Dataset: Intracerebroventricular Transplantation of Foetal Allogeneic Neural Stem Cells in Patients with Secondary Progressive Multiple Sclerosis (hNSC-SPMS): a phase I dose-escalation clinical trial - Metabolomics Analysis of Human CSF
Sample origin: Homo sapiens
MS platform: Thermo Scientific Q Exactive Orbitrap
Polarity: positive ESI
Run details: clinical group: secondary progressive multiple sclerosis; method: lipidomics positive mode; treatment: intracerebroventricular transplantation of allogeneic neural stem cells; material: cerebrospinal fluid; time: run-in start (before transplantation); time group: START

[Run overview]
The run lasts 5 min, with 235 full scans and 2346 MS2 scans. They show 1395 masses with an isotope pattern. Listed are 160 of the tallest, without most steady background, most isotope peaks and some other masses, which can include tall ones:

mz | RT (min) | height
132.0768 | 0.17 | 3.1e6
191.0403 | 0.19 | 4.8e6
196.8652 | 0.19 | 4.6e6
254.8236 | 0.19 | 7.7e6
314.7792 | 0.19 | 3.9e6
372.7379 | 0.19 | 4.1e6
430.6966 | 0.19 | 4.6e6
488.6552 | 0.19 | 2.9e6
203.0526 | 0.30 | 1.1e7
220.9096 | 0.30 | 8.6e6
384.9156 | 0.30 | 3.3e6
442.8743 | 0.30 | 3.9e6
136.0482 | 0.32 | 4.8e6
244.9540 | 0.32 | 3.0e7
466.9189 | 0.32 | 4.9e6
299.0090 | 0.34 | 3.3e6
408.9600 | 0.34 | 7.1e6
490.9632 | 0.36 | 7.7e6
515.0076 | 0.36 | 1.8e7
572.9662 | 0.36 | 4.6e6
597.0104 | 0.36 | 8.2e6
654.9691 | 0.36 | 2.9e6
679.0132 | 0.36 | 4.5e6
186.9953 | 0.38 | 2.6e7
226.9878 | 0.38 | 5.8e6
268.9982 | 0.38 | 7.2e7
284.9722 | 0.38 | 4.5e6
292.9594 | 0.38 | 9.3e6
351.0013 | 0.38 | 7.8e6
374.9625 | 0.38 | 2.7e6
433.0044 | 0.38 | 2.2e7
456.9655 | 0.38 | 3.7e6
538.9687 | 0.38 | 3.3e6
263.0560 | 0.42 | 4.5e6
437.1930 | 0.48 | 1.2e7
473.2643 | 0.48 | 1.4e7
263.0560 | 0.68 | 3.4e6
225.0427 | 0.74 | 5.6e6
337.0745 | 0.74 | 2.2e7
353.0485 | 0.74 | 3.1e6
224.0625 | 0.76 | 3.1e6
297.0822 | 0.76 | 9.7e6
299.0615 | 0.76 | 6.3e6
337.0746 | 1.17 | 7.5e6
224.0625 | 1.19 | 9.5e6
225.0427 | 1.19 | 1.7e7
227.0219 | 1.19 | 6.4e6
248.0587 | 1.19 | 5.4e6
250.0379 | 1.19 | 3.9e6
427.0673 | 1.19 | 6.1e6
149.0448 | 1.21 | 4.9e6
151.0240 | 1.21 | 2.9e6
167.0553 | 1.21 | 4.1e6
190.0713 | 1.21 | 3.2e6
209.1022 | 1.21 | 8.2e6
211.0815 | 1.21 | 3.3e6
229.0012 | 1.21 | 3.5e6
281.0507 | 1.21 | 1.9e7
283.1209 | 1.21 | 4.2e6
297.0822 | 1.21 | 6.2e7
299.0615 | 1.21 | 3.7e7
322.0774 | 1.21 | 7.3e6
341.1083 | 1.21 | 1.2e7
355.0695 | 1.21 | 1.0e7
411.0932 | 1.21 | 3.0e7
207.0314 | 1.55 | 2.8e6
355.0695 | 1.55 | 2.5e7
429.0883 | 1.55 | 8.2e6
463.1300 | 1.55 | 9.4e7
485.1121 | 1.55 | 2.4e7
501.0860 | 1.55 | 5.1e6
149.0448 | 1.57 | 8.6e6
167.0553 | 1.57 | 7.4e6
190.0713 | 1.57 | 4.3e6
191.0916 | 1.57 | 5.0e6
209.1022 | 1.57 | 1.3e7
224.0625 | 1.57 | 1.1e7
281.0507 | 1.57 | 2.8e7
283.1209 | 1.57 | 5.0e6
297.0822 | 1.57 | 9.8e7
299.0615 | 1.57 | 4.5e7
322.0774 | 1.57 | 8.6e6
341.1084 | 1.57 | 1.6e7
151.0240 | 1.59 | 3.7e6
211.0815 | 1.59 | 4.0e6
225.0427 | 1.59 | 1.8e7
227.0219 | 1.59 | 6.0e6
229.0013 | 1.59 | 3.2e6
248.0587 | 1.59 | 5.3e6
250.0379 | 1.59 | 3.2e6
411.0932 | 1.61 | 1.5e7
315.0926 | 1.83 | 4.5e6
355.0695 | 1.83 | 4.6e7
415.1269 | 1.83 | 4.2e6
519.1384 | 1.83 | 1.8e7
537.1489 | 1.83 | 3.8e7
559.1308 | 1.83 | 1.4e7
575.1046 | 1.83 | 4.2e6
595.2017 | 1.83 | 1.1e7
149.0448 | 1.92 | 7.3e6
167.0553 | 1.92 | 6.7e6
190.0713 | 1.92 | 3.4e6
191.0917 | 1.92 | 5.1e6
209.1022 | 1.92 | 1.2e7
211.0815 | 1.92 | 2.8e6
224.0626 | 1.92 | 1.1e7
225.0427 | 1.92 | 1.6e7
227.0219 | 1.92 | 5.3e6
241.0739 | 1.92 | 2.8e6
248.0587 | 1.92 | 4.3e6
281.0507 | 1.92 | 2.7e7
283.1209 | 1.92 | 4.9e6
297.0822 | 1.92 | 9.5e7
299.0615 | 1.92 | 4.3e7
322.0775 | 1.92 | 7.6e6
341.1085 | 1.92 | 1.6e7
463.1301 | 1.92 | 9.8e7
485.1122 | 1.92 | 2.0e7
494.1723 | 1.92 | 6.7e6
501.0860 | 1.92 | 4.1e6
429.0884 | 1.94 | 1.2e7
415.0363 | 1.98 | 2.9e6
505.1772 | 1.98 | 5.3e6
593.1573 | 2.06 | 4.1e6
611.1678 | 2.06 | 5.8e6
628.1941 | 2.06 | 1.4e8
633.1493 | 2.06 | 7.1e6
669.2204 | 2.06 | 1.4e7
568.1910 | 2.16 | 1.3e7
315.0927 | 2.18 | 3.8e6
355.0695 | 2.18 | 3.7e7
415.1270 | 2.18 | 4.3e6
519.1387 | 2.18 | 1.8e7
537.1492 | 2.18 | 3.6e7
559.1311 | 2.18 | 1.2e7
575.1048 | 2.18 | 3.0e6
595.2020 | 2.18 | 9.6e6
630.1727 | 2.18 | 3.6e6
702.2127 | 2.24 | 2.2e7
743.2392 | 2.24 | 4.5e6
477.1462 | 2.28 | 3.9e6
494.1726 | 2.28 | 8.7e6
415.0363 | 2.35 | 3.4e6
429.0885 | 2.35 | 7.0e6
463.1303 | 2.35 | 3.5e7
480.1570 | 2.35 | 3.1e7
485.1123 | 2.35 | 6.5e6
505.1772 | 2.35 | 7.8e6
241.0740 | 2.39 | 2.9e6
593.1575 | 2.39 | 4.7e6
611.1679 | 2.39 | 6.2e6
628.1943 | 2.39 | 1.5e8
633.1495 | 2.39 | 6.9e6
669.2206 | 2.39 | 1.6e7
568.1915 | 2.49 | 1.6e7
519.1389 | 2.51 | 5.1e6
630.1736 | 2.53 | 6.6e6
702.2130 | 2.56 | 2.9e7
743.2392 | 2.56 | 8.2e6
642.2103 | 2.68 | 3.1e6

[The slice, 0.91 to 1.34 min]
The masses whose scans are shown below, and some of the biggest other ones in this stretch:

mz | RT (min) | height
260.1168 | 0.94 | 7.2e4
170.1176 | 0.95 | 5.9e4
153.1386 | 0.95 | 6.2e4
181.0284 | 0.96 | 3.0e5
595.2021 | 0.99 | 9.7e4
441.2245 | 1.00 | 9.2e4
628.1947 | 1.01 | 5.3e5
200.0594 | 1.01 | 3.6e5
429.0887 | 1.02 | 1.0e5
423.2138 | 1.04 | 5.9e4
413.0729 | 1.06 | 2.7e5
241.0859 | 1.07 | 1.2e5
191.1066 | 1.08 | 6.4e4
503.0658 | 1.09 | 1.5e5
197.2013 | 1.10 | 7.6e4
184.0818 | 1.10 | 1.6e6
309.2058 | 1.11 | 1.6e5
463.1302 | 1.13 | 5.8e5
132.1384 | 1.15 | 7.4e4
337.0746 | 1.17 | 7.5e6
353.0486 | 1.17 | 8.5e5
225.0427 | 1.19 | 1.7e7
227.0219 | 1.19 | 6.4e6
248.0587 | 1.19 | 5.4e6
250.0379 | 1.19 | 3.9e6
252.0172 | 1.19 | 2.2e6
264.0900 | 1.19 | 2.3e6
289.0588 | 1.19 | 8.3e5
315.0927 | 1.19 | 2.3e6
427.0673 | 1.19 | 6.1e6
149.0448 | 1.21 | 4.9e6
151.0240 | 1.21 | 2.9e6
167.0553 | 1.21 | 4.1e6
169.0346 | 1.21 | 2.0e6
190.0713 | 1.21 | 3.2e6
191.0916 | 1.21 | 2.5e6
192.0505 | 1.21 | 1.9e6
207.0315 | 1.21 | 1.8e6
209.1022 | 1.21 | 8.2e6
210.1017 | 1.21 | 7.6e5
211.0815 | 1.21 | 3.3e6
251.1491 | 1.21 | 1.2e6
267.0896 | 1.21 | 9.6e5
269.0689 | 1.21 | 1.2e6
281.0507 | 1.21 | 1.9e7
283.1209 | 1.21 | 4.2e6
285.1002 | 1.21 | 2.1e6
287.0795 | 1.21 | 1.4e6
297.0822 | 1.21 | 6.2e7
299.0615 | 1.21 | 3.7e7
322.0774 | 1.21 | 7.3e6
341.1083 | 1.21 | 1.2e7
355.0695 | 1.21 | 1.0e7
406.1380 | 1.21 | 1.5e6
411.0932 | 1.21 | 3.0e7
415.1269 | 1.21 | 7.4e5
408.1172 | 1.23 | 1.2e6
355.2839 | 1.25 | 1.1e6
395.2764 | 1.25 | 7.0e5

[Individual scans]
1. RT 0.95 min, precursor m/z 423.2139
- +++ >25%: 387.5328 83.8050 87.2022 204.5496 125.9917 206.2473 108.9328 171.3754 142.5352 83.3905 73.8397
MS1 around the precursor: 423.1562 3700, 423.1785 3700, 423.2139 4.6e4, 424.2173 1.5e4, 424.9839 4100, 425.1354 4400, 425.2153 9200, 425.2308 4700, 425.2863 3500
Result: Ion formula probably C24H32NaO5+. Another ion of the same compound would help confirm this. Some main peaks are unassigned, so the spectrum may be mixed.

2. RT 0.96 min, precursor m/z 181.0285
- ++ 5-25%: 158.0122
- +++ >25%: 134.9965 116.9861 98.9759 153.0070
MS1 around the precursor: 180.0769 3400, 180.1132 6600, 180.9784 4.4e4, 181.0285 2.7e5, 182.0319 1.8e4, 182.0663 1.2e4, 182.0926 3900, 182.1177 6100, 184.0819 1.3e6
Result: Likely calcium adduct ion: CaC6H9N2O2+. (p = 0.89)

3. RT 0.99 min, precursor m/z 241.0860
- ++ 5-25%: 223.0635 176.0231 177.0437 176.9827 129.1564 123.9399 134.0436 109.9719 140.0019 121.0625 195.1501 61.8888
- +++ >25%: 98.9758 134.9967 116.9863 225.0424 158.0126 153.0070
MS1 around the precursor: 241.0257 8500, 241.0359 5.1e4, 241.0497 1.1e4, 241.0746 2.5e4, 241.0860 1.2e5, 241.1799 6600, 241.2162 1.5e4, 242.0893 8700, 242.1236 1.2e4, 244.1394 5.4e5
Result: Likely calcium adduct ion: CaC9H17N2O3+. (p = 0.76) The spectrum may be mixed.

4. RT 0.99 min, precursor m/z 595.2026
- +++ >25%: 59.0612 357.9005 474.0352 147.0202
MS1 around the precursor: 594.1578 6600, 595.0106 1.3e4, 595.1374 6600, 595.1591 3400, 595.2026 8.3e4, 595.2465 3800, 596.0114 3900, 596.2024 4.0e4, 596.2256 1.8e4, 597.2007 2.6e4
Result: Ion formula probably C28H28N8NaO6+. (p = 0.51).
Peaks:
59.0612 C2H7N2+

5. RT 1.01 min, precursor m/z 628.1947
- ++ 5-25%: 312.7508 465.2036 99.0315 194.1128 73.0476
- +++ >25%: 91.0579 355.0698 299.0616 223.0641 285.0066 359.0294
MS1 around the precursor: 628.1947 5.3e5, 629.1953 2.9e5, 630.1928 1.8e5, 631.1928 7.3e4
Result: Likely siloxane background ion. (p = 0.95)

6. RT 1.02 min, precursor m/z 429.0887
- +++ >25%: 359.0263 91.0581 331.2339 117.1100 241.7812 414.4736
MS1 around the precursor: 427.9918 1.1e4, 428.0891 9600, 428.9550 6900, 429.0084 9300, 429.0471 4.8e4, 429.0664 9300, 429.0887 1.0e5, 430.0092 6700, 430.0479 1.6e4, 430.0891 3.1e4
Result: Likely siloxane background ion. This scan alone may not settle the call. (p = 0.93)

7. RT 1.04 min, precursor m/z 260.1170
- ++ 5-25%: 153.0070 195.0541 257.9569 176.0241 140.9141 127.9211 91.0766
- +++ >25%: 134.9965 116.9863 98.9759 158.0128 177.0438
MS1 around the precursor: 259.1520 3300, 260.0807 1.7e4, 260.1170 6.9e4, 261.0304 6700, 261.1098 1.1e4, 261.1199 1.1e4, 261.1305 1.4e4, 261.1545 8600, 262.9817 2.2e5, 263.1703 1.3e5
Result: Likely calcium adduct ion: CaC10H22NO4+. (p = 0.93)

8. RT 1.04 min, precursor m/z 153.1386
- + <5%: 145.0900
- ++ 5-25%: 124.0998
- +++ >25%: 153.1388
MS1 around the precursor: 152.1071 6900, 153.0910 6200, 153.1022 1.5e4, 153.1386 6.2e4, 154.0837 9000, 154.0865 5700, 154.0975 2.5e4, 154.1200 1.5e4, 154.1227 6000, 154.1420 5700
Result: The ion is C9H17N2+. This scan alone may not settle the call. (p = 0.97)

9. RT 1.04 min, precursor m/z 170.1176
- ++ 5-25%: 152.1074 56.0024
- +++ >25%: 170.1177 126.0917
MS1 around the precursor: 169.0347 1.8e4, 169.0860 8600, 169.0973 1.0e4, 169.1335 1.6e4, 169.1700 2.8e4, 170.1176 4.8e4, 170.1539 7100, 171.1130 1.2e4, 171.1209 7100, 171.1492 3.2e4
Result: The ion is C9H16NO2+. (p = 0.98).
Peaks:
170.1177 C9H16NO2+ precursor
152.1074 C9H14NO+ (loss of H2O)
126.0917 C7H12NO+ (loss of C2H4O)
Chance of each structure for C9H15NO2 [M+H]+:
OC1CC=C(N2CCOCC2)C1 (in silico): 10%
CC1OCC2(C=CN(C)CC2)O1 (in silico): 4%
CCc1nc(C)c(CC(C)O)o1 (in silico): 3%
not listed: 83%

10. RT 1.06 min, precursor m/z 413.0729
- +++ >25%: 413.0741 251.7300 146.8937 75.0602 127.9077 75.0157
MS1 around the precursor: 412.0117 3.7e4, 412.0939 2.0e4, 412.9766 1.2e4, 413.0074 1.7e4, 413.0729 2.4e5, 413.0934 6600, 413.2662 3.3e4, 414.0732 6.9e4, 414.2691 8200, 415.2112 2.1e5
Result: Likely inorganic or metal-containing ion. (p = 0.65)

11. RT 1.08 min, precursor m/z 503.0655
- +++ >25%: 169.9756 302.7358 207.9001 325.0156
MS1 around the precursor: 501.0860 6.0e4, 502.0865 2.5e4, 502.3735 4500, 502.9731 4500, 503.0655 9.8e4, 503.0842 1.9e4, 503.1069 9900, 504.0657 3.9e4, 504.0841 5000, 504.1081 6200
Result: Likely inorganic or metal-containing ion. (p = 0.65)

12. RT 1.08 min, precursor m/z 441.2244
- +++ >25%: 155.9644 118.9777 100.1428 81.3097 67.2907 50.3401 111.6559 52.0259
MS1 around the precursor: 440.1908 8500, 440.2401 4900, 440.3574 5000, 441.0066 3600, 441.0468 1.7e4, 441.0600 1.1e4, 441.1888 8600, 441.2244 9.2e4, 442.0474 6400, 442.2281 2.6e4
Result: Ion formula probably C24H34NaO6+. Another ion of the same compound would help confirm this. Some main peaks are unassigned, so the spectrum may be mixed.

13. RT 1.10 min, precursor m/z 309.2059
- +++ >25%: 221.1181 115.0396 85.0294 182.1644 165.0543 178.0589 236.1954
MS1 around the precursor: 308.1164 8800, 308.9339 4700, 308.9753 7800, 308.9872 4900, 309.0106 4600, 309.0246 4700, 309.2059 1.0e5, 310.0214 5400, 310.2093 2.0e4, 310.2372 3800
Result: Ion formula probably C18H29O4+. (p = 0.82).
Peaks:
221.1181 C13H17O3+ (loss of C5H12O)
165.0543 C9H9O3+
115.0396 C5H7O3+
85.0294 C4H5O2+
Chance of each structure for C18H28O4 [M+H]+:
5-O-Methylembelin, CCCCCCCCCCCC1=C(O)C(=O)C=C(OC)C1=O: 17%
not listed: 83%

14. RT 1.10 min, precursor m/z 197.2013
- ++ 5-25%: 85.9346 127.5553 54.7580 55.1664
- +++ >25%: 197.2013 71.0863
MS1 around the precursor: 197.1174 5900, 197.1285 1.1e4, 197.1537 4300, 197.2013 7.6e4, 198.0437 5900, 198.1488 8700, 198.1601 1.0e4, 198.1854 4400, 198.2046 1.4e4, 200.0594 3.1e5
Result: The ion is C12H25N2+. This scan alone may not settle the call.

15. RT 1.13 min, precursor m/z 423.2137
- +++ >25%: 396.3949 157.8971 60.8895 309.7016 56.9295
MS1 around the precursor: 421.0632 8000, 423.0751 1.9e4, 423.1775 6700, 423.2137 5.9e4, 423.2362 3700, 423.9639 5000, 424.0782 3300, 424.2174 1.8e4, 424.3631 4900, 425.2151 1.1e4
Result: Ion formula probably C24H32NaO5+. Another ion of the same compound would help confirm this. Some main peaks are unassigned, so the spectrum may be mixed.

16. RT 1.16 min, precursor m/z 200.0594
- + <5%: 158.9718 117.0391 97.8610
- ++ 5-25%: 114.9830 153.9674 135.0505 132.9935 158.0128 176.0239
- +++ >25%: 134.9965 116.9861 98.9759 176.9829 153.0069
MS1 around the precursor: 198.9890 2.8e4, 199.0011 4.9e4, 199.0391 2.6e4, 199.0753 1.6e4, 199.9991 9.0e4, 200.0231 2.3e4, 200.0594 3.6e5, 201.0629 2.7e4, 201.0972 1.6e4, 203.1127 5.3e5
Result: Likely calcium adduct ion: CaC8H13N2Na+. (p = 0.68)

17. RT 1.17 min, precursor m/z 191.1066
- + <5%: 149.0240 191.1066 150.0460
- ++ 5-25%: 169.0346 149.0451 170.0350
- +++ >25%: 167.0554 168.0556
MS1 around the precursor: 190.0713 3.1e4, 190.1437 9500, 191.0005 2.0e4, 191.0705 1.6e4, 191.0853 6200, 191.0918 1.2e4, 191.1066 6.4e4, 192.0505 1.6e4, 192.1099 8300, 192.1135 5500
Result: The ion is C12H15O2+. May be an in-source fragment. Some main peaks are unassigned, so the spectrum may be mixed. The spectrum may be mixed.

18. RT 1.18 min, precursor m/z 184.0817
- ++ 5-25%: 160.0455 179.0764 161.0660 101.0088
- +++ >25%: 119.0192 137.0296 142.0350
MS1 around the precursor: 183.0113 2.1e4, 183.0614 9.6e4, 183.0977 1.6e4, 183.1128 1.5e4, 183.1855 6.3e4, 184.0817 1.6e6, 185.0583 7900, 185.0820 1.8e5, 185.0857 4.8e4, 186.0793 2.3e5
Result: Likely magnesium adduct ion: MgC7H14NO3+. (p = 0.67)

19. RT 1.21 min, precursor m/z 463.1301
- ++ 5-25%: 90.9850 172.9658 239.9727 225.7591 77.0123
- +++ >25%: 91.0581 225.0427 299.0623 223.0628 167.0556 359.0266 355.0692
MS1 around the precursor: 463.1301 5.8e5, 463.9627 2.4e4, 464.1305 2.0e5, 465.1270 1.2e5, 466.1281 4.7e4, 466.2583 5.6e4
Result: Likely siloxane background ion. (p = 0.90)

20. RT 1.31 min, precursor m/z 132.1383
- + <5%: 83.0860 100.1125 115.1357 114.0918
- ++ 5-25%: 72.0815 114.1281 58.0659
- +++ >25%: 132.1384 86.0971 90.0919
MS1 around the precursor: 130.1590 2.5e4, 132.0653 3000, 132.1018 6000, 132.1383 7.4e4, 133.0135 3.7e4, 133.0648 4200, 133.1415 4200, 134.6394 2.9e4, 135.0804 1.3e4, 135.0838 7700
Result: Likely formula C7H17NO ([M+H]+, ion C7H18NO+). (p = 0.79).
Peaks:
132.1384 C7H18NO+ precursor
114.1281 C7H16N+ (loss of H2O)
100.1125 C6H14N+ (loss of CH4O)
90.0919 C4H12NO+ (loss of C3H6)
86.0971 C5H12N+ (loss of C2H6O)
83.0860 C6H11+
72.0815 C4H10N+ (loss of C3H8O)
58.0659 C3H8N+ (loss of C4H10O)
Chance of each structure for C7H17NO [M+H]+:
N-methyl-N-propylpropan-1-amine oxide, CCC[N+](C)([O-])CCC (in silico): 13%
not listed: 87%

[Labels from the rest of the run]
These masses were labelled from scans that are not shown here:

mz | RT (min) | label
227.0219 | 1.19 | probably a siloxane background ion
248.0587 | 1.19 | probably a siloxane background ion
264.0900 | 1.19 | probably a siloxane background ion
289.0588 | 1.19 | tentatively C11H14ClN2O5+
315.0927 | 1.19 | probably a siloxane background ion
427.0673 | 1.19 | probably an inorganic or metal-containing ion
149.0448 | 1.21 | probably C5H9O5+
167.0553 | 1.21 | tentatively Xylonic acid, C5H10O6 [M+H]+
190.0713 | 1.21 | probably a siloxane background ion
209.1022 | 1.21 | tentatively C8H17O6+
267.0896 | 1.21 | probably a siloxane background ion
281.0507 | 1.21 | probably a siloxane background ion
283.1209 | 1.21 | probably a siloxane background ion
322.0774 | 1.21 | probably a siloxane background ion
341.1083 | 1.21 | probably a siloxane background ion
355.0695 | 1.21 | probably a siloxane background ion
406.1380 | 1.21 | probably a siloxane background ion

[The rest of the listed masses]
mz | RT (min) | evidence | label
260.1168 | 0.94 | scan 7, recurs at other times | probably a calcium adduct ion (perhaps background, or a peak's tail)
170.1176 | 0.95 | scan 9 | C9H16NO2+
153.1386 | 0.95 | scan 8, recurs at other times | probably C9H17N2+ (perhaps background, or a peak's tail)
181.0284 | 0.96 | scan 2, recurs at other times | probably a calcium adduct ion (perhaps background, or a peak's tail)
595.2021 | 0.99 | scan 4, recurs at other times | tentatively C28H28N8NaO6+ (perhaps background, or a peak's tail)
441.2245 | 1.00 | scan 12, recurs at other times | tentatively C24H34NaO6+ (the spectrum may be mixed) (perhaps background, or a peak's tail)
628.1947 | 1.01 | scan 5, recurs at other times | probably a siloxane background ion (perhaps background, or a peak's tail)
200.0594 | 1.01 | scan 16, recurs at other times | probably a calcium adduct ion (perhaps background, or a peak's tail)
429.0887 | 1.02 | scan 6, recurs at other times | probably a siloxane background ion (perhaps background, or a peak's tail)
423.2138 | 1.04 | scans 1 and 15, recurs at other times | tentatively C24H32NaO5+ (the spectrum may be mixed) (perhaps background, or a peak's tail)
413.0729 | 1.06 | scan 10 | probably an inorganic or metal-containing ion
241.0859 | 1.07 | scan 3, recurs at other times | probably a calcium adduct ion (perhaps background, or a peak's tail)
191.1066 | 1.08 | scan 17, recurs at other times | probably C12H15O2+ (the spectrum may be mixed) (perhaps background, or a peak's tail)
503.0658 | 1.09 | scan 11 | probably an inorganic or metal-containing ion
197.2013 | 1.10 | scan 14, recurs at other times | probably C12H25N2+ (perhaps background, or a peak's tail)
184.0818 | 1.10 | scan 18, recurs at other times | probably a magnesium adduct ion (perhaps background, or a peak's tail)
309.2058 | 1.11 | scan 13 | tentatively C18H29O4+
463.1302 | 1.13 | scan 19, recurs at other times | probably a siloxane background ion (perhaps background, or a peak's tail)
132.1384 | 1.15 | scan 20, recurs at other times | probably C7H17NO [M+H]+ (perhaps background, or a peak's tail)
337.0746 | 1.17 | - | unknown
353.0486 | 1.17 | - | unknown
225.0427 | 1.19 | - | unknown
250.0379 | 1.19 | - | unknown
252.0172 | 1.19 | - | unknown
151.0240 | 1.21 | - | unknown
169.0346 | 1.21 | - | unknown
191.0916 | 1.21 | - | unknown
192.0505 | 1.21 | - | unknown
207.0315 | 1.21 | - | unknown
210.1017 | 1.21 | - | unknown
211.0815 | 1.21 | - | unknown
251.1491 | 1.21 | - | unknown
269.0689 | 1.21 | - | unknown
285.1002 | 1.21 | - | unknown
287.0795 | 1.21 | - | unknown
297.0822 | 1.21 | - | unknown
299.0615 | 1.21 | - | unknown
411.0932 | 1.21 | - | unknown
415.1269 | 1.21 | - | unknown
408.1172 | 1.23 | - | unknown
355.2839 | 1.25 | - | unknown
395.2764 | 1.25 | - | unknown